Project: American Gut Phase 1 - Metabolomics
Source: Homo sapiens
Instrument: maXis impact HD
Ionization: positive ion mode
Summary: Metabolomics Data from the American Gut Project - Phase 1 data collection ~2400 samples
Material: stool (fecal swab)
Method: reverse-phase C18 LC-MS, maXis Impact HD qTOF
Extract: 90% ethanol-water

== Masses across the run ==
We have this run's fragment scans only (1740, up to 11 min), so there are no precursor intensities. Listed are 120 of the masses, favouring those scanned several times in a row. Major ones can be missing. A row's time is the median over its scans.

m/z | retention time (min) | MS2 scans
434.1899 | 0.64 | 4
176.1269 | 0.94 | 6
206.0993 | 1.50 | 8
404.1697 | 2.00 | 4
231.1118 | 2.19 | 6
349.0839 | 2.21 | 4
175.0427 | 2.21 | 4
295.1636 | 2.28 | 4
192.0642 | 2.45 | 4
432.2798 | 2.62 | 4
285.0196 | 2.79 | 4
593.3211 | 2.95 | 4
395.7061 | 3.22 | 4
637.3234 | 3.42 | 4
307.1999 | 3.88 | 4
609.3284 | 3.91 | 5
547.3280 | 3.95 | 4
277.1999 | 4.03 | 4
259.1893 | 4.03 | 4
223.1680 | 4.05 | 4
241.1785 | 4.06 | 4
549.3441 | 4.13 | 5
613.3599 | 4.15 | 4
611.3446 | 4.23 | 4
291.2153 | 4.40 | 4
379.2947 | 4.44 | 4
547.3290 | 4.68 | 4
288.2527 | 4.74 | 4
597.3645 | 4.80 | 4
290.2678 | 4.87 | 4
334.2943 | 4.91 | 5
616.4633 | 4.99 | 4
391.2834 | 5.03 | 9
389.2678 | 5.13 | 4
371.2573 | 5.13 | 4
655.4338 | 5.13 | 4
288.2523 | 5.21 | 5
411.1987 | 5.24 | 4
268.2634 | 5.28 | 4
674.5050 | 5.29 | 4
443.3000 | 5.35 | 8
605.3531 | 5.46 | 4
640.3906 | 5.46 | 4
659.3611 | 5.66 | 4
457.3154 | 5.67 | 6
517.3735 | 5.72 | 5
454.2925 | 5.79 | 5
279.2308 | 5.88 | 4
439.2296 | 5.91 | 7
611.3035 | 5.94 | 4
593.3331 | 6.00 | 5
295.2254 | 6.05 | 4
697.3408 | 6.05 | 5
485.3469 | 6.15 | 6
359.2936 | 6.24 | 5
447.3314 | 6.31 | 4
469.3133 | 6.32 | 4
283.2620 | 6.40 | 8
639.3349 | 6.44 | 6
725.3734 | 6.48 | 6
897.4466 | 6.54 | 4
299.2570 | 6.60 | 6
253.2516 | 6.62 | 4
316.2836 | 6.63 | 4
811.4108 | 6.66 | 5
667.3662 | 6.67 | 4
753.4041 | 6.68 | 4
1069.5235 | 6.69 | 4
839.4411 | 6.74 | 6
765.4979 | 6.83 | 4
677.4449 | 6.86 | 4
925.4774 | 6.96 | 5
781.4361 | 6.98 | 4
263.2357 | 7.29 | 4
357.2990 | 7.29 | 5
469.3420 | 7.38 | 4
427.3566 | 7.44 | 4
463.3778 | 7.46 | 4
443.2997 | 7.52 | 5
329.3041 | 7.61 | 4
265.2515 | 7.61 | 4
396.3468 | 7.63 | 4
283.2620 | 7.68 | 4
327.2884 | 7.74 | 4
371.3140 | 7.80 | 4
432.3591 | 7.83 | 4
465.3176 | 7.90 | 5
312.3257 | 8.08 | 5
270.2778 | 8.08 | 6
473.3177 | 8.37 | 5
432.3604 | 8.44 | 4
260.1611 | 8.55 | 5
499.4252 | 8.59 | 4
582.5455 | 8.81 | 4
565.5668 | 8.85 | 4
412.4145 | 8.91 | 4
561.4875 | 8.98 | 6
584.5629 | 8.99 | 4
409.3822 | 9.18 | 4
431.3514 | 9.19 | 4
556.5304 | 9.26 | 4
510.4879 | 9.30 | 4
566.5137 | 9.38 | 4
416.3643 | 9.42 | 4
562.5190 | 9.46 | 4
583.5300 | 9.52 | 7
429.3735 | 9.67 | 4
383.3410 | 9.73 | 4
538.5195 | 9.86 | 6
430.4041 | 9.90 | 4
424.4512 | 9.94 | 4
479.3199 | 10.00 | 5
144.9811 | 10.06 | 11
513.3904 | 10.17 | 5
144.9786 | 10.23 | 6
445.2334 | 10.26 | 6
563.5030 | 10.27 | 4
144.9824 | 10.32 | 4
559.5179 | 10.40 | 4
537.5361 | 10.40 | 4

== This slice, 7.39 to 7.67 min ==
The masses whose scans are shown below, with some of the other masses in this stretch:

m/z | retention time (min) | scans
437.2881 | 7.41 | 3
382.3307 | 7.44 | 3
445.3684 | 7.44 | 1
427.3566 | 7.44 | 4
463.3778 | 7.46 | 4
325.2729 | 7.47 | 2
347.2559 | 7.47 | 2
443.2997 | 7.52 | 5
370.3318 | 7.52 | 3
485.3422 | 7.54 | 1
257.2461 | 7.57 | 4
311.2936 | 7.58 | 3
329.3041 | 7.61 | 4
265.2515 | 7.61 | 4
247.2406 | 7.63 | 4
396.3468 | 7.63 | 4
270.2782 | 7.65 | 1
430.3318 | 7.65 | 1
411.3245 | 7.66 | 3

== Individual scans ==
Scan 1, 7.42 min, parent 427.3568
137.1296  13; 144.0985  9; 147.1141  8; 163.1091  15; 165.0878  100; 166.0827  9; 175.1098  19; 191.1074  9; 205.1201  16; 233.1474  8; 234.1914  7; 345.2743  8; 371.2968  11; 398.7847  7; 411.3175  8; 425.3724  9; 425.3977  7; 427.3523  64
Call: Assigned product ions: 205.1201 C13H17O2+, 175.1098 C12H15O+, 163.1091 C11H15O+. Ion C29H47O2+, likely [M+H]+ of C29H46O2; structure open.

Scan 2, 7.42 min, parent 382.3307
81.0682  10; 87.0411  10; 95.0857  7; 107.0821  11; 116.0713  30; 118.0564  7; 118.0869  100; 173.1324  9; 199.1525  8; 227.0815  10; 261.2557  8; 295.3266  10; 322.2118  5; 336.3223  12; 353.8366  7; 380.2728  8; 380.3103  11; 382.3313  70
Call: Precursor loses CH2O2 to 336.3223. Assigned ions: 336.3223 C22H42NO+, 261.2557 C19H33+, 173.1324 C13H17+, 81.0682 C6H9+. Ion formula C23H44NO3+; adduct and structure open.

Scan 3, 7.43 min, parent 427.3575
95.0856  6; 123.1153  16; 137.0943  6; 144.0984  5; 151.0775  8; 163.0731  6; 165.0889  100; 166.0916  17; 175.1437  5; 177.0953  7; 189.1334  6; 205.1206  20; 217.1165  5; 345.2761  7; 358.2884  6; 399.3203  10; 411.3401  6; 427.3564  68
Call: Assigned product ions: 205.1206 C13H17O2+, 165.0889 C10H13O2+. Ion formula probably C29H47O2+.
Candidates for C29H46O2 [M+H]+, with the chance of each: CC(C)=CCCC(C)=CCCC(C)CCCC1(C)CCc2c(C)c(O)c(C)c(C)c2O1, p=19%; C=CC(C(C)CCC=C(C)CCCC(C)C)C1(C)CCc2c(C)c(O)c(C)c(C)c2O1, p=5%; something else, p=76%

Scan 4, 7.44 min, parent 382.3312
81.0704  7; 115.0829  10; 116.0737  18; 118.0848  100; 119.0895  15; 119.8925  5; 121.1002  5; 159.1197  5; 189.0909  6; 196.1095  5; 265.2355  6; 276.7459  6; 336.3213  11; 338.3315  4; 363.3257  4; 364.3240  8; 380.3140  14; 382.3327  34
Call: Fragment formulas: 336.3213 C22H42NO+, 121.1002 C9H13+, 118.0848 C5H12NO2+, 81.0704 C6H9+. Likely the lipid FA 18:1 amide of valine (C23H43NO3, [M+H]+).

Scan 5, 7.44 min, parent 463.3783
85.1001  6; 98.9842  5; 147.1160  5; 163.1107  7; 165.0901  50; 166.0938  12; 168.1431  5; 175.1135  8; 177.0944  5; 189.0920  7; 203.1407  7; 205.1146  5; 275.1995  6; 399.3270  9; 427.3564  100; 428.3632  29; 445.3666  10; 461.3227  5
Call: Precursor loses 2 H2O to 427.3564. [M+H]+ of C29H50O4; a weak lead is Cc1c(C)c2c(c(C)c1O)CCC(C)(CCCC(C)CCCC(C)(O)CCCC(C)(C)O)O2 or something close to it. Class: Prenol lipids.
Candidates for C29H50O4 [M+H]+, with the chance of each: Cc1c(C)c2c(c(C)c1O)CCC(C)(CCCC(C)CCCC(C)(O)CCCC(C)(C)O)O2, p=37%; CC1=C(C)C(=O)C(CCC(C)(O)CCCC(C)CCCC(C)CCCC(C)(C)O)=C(C)C1=O, p=10%; Cc1c(C)c2c(c(C)c1O)CCC(C)(CCCC(C)CC(O)CC(C)CCCC(C)(C)O)O2, p=9%; Cc1c(C)c2c(c(C)c1O)CC(O)C(C)(CCCC(C)CCCC(C)CCCC(C)CO)O2 (in silico), p=4%; something else, p=40%

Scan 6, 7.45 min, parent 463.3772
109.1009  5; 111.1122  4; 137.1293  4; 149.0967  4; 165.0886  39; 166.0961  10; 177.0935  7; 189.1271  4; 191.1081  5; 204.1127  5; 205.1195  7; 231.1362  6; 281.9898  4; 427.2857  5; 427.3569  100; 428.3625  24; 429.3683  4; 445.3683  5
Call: Precursor loses 2 H2O to 427.3569. Assigned product ions: 427.3569 C29H47O2+, 231.1362 C15H19O2+, 205.1195 C13H17O2+, 165.0886 C10H13O2+. [M+H]+ of C29H50O4; a weak lead is Cc1c(C)c2c(c(C)c1O)CCC(C)(CCCC(C)CCCC(C)(O)CCCC(C)(C)O)O2 or something close to it. Class: Prenol lipids.
Candidates for C29H50O4 [M+H]+, with the chance of each: Cc1c(C)c2c(c(C)c1O)CCC(C)(CCCC(C)CCCC(C)(O)CCCC(C)(C)O)O2, p=37%; CC1=C(C)C(=O)C(CCC(C)(O)CCCC(C)CCCC(C)CCCC(C)(C)O)=C(C)C1=O, p=10%; Cc1c(C)c2c(c(C)c1O)CCC(C)(CCCC(C)CC(O)CC(C)CCCC(C)(C)O)O2, p=9%; Cc1c(C)c2c(c(C)c1O)CC(O)C(C)(CCCC(C)CCCC(C)CCCC(C)CO)O2 (in silico), p=4%; something else, p=40%

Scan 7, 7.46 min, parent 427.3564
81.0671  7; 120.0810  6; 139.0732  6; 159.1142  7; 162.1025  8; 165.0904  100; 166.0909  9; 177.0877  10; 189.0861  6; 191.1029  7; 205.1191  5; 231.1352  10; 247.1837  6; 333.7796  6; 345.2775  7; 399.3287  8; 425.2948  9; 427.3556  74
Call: Comes out with scan 5, and the two masses fit one molecule, C29H50O4, as [M+H]+ there and [M+H-2H2O]+ here. So this ion is probably C29H47O2+.
Candidates for C29H46O2 [M+H]+, with the chance of each: CC(C)=CCCC(C)=CCCC(C)CCCC1(C)CCc2c(C)c(O)c(C)c(C)c2O1, p=17%; Cc1c(C)c2c(c(C)c1O)CCC(C)(CCCC(C)CC=CC(C)C=CCC(C)C)O2, p=17%; C=CC(C(C)CCC=C(C)CCCC(C)C)C1(C)CCc2c(C)c(O)c(C)c(C)c2O1, p=4%; something else, p=62%

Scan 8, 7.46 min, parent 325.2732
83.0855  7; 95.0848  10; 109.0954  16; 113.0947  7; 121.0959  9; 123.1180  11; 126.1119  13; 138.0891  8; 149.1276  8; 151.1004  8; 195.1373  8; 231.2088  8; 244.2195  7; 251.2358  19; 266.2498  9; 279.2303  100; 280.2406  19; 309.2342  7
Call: Precursor loses C2H6O to 279.2303. Peaks explained: 279.2303 C18H31O2+, 251.2358 C17H31O+, 95.0848 C7H11+. Ion formula probably C20H37O3+.

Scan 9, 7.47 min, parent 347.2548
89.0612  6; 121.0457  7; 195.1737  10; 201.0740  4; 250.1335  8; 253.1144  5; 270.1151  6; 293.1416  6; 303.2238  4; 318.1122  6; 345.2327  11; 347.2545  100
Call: Ion formula probably C20H36NaO3+. This ion alone may not settle the call.

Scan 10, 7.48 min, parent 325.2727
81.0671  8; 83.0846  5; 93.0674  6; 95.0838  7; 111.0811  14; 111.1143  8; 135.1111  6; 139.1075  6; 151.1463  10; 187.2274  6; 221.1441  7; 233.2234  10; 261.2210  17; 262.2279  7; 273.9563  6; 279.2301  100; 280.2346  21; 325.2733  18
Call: Precursor loses C2H6O to 279.2301. Assigned ions: 279.2301 C18H31O2+, 261.2210 C18H29O+. Ion formula probably C20H37O3+.

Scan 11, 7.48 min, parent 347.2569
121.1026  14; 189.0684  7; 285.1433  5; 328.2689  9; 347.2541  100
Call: Ion formula probably C20H36NaO3+. This ion alone may not settle the call.

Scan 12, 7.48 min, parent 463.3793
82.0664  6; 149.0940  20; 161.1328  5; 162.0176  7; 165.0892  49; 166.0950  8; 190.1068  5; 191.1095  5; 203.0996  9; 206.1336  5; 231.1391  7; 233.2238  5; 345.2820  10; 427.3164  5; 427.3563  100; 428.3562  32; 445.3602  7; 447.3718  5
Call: Precursor loses 2 H2O to 427.3563. Ion formula C29H51O4+; adduct and structure open. A better scan would help confirm this.

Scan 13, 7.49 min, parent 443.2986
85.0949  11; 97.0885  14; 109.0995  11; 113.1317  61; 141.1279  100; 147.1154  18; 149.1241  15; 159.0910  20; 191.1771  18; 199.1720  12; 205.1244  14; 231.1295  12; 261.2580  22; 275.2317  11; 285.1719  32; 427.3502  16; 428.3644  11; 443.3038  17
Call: Fragments with one fitting formula: 147.1154 C11H15+, 113.1317 C8H17+. No confident formula. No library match.

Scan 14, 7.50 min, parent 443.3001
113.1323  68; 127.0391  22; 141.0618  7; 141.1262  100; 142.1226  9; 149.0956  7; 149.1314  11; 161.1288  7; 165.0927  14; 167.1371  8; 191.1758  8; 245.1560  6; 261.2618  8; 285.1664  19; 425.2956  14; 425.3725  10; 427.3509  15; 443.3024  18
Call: Fragments with one fitting formula: 149.1314 C11H17+, 149.0956 C10H13O+, 142.1226 C8H16NO+, 113.1323 C8H17+. No confident formula. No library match.

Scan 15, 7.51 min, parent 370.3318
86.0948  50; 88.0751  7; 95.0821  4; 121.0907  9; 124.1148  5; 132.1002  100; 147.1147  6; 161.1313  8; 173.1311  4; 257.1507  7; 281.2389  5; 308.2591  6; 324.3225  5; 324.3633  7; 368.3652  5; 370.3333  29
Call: Assigned ions: 161.1313 C12H17+, 132.1002 C6H14NO2+, 86.0948 C5H12N+. Ion C22H44NO3+, likely [M+H]+ of C22H43NO3; structure open. Class: Carboxylic acids and derivatives.

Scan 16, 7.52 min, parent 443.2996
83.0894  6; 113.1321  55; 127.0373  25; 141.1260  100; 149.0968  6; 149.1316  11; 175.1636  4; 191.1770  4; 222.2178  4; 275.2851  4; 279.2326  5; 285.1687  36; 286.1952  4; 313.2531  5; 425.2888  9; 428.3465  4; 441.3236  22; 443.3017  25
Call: Fragments with one fitting formula: 149.1316 C11H17+, 113.1321 C8H17+. No confident formula. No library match.

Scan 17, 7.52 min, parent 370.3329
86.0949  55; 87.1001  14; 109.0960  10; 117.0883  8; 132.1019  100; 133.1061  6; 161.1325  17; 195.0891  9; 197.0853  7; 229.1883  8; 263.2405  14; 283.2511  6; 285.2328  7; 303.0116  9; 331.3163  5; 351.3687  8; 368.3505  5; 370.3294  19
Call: Ion formula C22H44NO3+; adduct and structure open. A better scan would help confirm this.

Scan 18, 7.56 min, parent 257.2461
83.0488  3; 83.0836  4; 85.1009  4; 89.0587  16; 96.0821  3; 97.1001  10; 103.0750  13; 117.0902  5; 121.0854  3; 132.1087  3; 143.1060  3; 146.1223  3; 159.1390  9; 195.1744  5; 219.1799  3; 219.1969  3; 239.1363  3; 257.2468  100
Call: Assigned product ions: 103.0750 C5H11O2+, 97.1001 C7H13+. Ion C16H33O2+, likely [M+H]+ of C16H32O2; structure open.
Candidates for C16H32O2 [M+H]+, with the chance of each: Methyl pentadecanoate, CCCCCCCCCCCCCCC(=O)OC, p=10%; Ethyl myristate, CCCCCCCCCCCCCC(=O)OCC, p=4%; 9,13-dimethyltetradecanoic acid, CC(C)CCCC(C)CCCCCCCC(=O)O, p=3%; something else, p=83%

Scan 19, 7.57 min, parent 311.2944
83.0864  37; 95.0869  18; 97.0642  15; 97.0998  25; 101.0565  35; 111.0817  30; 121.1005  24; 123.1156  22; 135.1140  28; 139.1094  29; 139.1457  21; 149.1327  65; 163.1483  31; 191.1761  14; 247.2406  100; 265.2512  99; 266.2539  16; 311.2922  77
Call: Precursor loses C2H6O to 265.2512. Assigned product ions: 265.2512 C18H33O+, 247.2406 C18H31+. Likely the lipid FA 18:1 ethyl ester (C20H38O2, [M+H]+).

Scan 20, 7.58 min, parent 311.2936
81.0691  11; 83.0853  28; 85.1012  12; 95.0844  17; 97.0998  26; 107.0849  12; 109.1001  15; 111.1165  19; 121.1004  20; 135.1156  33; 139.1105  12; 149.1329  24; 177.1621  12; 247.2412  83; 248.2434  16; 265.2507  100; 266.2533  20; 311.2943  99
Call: Fragments: 265.2507 C18H33O+, 247.2412 C18H31+, 135.1156 C10H15+. FA 18:1 ethyl ester, C20H38O2, [M+H]+ (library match). (fatty acid ester)

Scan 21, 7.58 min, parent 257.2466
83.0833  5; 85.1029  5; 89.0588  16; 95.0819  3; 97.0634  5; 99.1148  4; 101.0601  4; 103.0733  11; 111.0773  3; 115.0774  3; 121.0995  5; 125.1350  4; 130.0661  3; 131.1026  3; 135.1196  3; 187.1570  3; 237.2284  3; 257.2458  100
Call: Fragments: 121.0995 C9H13+, 103.0733 C5H11O2+, 101.0601 C5H9O2+, 99.1148 C7H15+, 97.0634 C6H9O+. Ion formula C16H33O2+; adduct and structure open.

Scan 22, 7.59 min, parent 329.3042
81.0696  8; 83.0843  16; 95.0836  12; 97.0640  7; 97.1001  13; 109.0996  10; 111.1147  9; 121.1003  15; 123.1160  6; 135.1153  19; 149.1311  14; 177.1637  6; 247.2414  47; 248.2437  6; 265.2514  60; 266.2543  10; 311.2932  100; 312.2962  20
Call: Peaks explained: 311.2932 C20H39O2+, 265.2514 C18H33O+, 247.2414 C18H31+, 135.1153 C10H15+. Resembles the [M+H]+ spectrum of MG 18:1 (m/z 357.2999); the precursor differs by -CO. Likely C20H40O3, observed as [M+H]+. The formula is firmer than the structure.

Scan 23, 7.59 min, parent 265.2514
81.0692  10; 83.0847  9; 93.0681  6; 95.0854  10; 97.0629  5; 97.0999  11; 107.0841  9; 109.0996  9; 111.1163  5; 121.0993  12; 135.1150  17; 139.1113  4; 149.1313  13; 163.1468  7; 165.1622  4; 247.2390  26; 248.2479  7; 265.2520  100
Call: Peaks explained: 247.2390 C18H31+, 149.1313 C11H17+, 135.1150 C10H15+. Ion formula C18H33O+; adduct and structure open.

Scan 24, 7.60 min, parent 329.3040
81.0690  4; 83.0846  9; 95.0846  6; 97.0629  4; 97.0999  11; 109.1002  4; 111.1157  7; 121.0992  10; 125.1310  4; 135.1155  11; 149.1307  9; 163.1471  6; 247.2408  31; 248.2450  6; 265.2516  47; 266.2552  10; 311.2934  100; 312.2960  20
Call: Fragments: 311.2934 C20H39O2+, 265.2516 C18H33O+, 247.2408 C18H31+, 135.1155 C10H15+. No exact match. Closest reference: Methyl 12-hydroxyoctadecanoate, CCCCCCC(O)CCCCCCCCCCC(=O)OC ([M+H]+ 315.2894), shifted by +14.0157 (+CH2). That gives C20H40O3 ([M+H]+). Most simply one more CH2 (methylated form or homolog), position undetermined. The scaffold is a hypothesis.

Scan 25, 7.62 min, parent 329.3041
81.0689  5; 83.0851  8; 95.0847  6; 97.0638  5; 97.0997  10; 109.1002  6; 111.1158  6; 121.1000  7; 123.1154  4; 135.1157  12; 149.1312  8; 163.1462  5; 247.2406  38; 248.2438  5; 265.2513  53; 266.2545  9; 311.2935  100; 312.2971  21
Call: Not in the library, but it fragments like Methyl 12-hydroxyoctadecanoate (CCCCCCC(O)CCCCCCCCCCC(=O)OC) offset by +14.0157 = +CH2. So [M+H]+ of C20H40O3. Probably one more CH2 (methylated form or homolog); the site is not known. The link is tentative.

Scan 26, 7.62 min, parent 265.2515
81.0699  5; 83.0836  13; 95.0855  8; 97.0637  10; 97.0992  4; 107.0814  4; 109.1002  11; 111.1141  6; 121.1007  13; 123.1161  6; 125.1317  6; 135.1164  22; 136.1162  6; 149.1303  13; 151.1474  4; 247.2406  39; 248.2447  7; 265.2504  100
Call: Assigned product ions: 247.2406 C18H31+, 135.1164 C10H15+, 121.1007 C9H13+, 83.0836 C6H11+. Ion formula C18H33O+; adduct and structure open. Class: Fatty Acyls.

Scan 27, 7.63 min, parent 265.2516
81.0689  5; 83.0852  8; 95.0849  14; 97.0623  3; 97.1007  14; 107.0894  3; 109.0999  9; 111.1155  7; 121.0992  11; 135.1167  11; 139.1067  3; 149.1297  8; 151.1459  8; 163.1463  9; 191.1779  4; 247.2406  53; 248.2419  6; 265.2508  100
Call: Fragments: 247.2406 C18H31+, 97.1007 C7H13+. Ion formula C18H33O+; adduct and structure open. Class: Fatty Acyls.

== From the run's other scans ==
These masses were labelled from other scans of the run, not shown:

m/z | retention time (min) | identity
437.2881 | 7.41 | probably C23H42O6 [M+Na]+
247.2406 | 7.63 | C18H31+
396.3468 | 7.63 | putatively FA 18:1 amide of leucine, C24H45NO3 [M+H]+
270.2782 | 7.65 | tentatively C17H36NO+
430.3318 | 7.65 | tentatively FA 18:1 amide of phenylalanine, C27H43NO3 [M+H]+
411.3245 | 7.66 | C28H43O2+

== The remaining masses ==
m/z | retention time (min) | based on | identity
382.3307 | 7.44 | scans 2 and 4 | likely FA 18:1 amide of valine, C23H43NO3 [M+H]+
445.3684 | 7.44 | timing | probably [M+H-H2O]+ of the molecule that gives 463.3778 (C29H50O4)
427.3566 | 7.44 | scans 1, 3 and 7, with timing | probably [M+H-2H2O]+ of the molecule that gives 463.3778 (C29H50O4)
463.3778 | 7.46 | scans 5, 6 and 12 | tentatively Cc1c(C)c2c(c(C)c1O)CCC(C)(CCCC(C)CCCC(C)(O)CCCC(C)(C)O)O2 or an isomer, C29H50O4 [M+H]+
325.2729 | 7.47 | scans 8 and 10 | tentatively C20H37O3+
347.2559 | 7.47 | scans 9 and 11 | tentatively C20H36NaO3+
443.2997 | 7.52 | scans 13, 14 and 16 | unlabelled
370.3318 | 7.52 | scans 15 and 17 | probably C22H43NO3 [M+H]+
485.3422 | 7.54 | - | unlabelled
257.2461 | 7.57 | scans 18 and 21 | probably C16H32O2 [M+H]+
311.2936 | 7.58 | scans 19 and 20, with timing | likely FA 18:1 ethyl ester, C20H38O2 [M+H]+, though it may just be [M+H-H2O]+ of the molecule that gives 329.3041 (C20H40O3)
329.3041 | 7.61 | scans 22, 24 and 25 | probably C20H40O3 [M+H]+
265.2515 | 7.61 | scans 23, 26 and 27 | C18H33O+

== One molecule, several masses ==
- At 7.46 min, 3 masses probably come from one molecule, tentatively Cc1c(C)c2c(c(C)c1O)CCC(C)(CCCC(C)CCCC(C)(O)CCCC(C)(C)O)O2 or an isomer (C29H50O4): 463.3778 [M+H]+, 445.3684 [M+H-H2O]+ and 427.3566 [M+H-2H2O]+.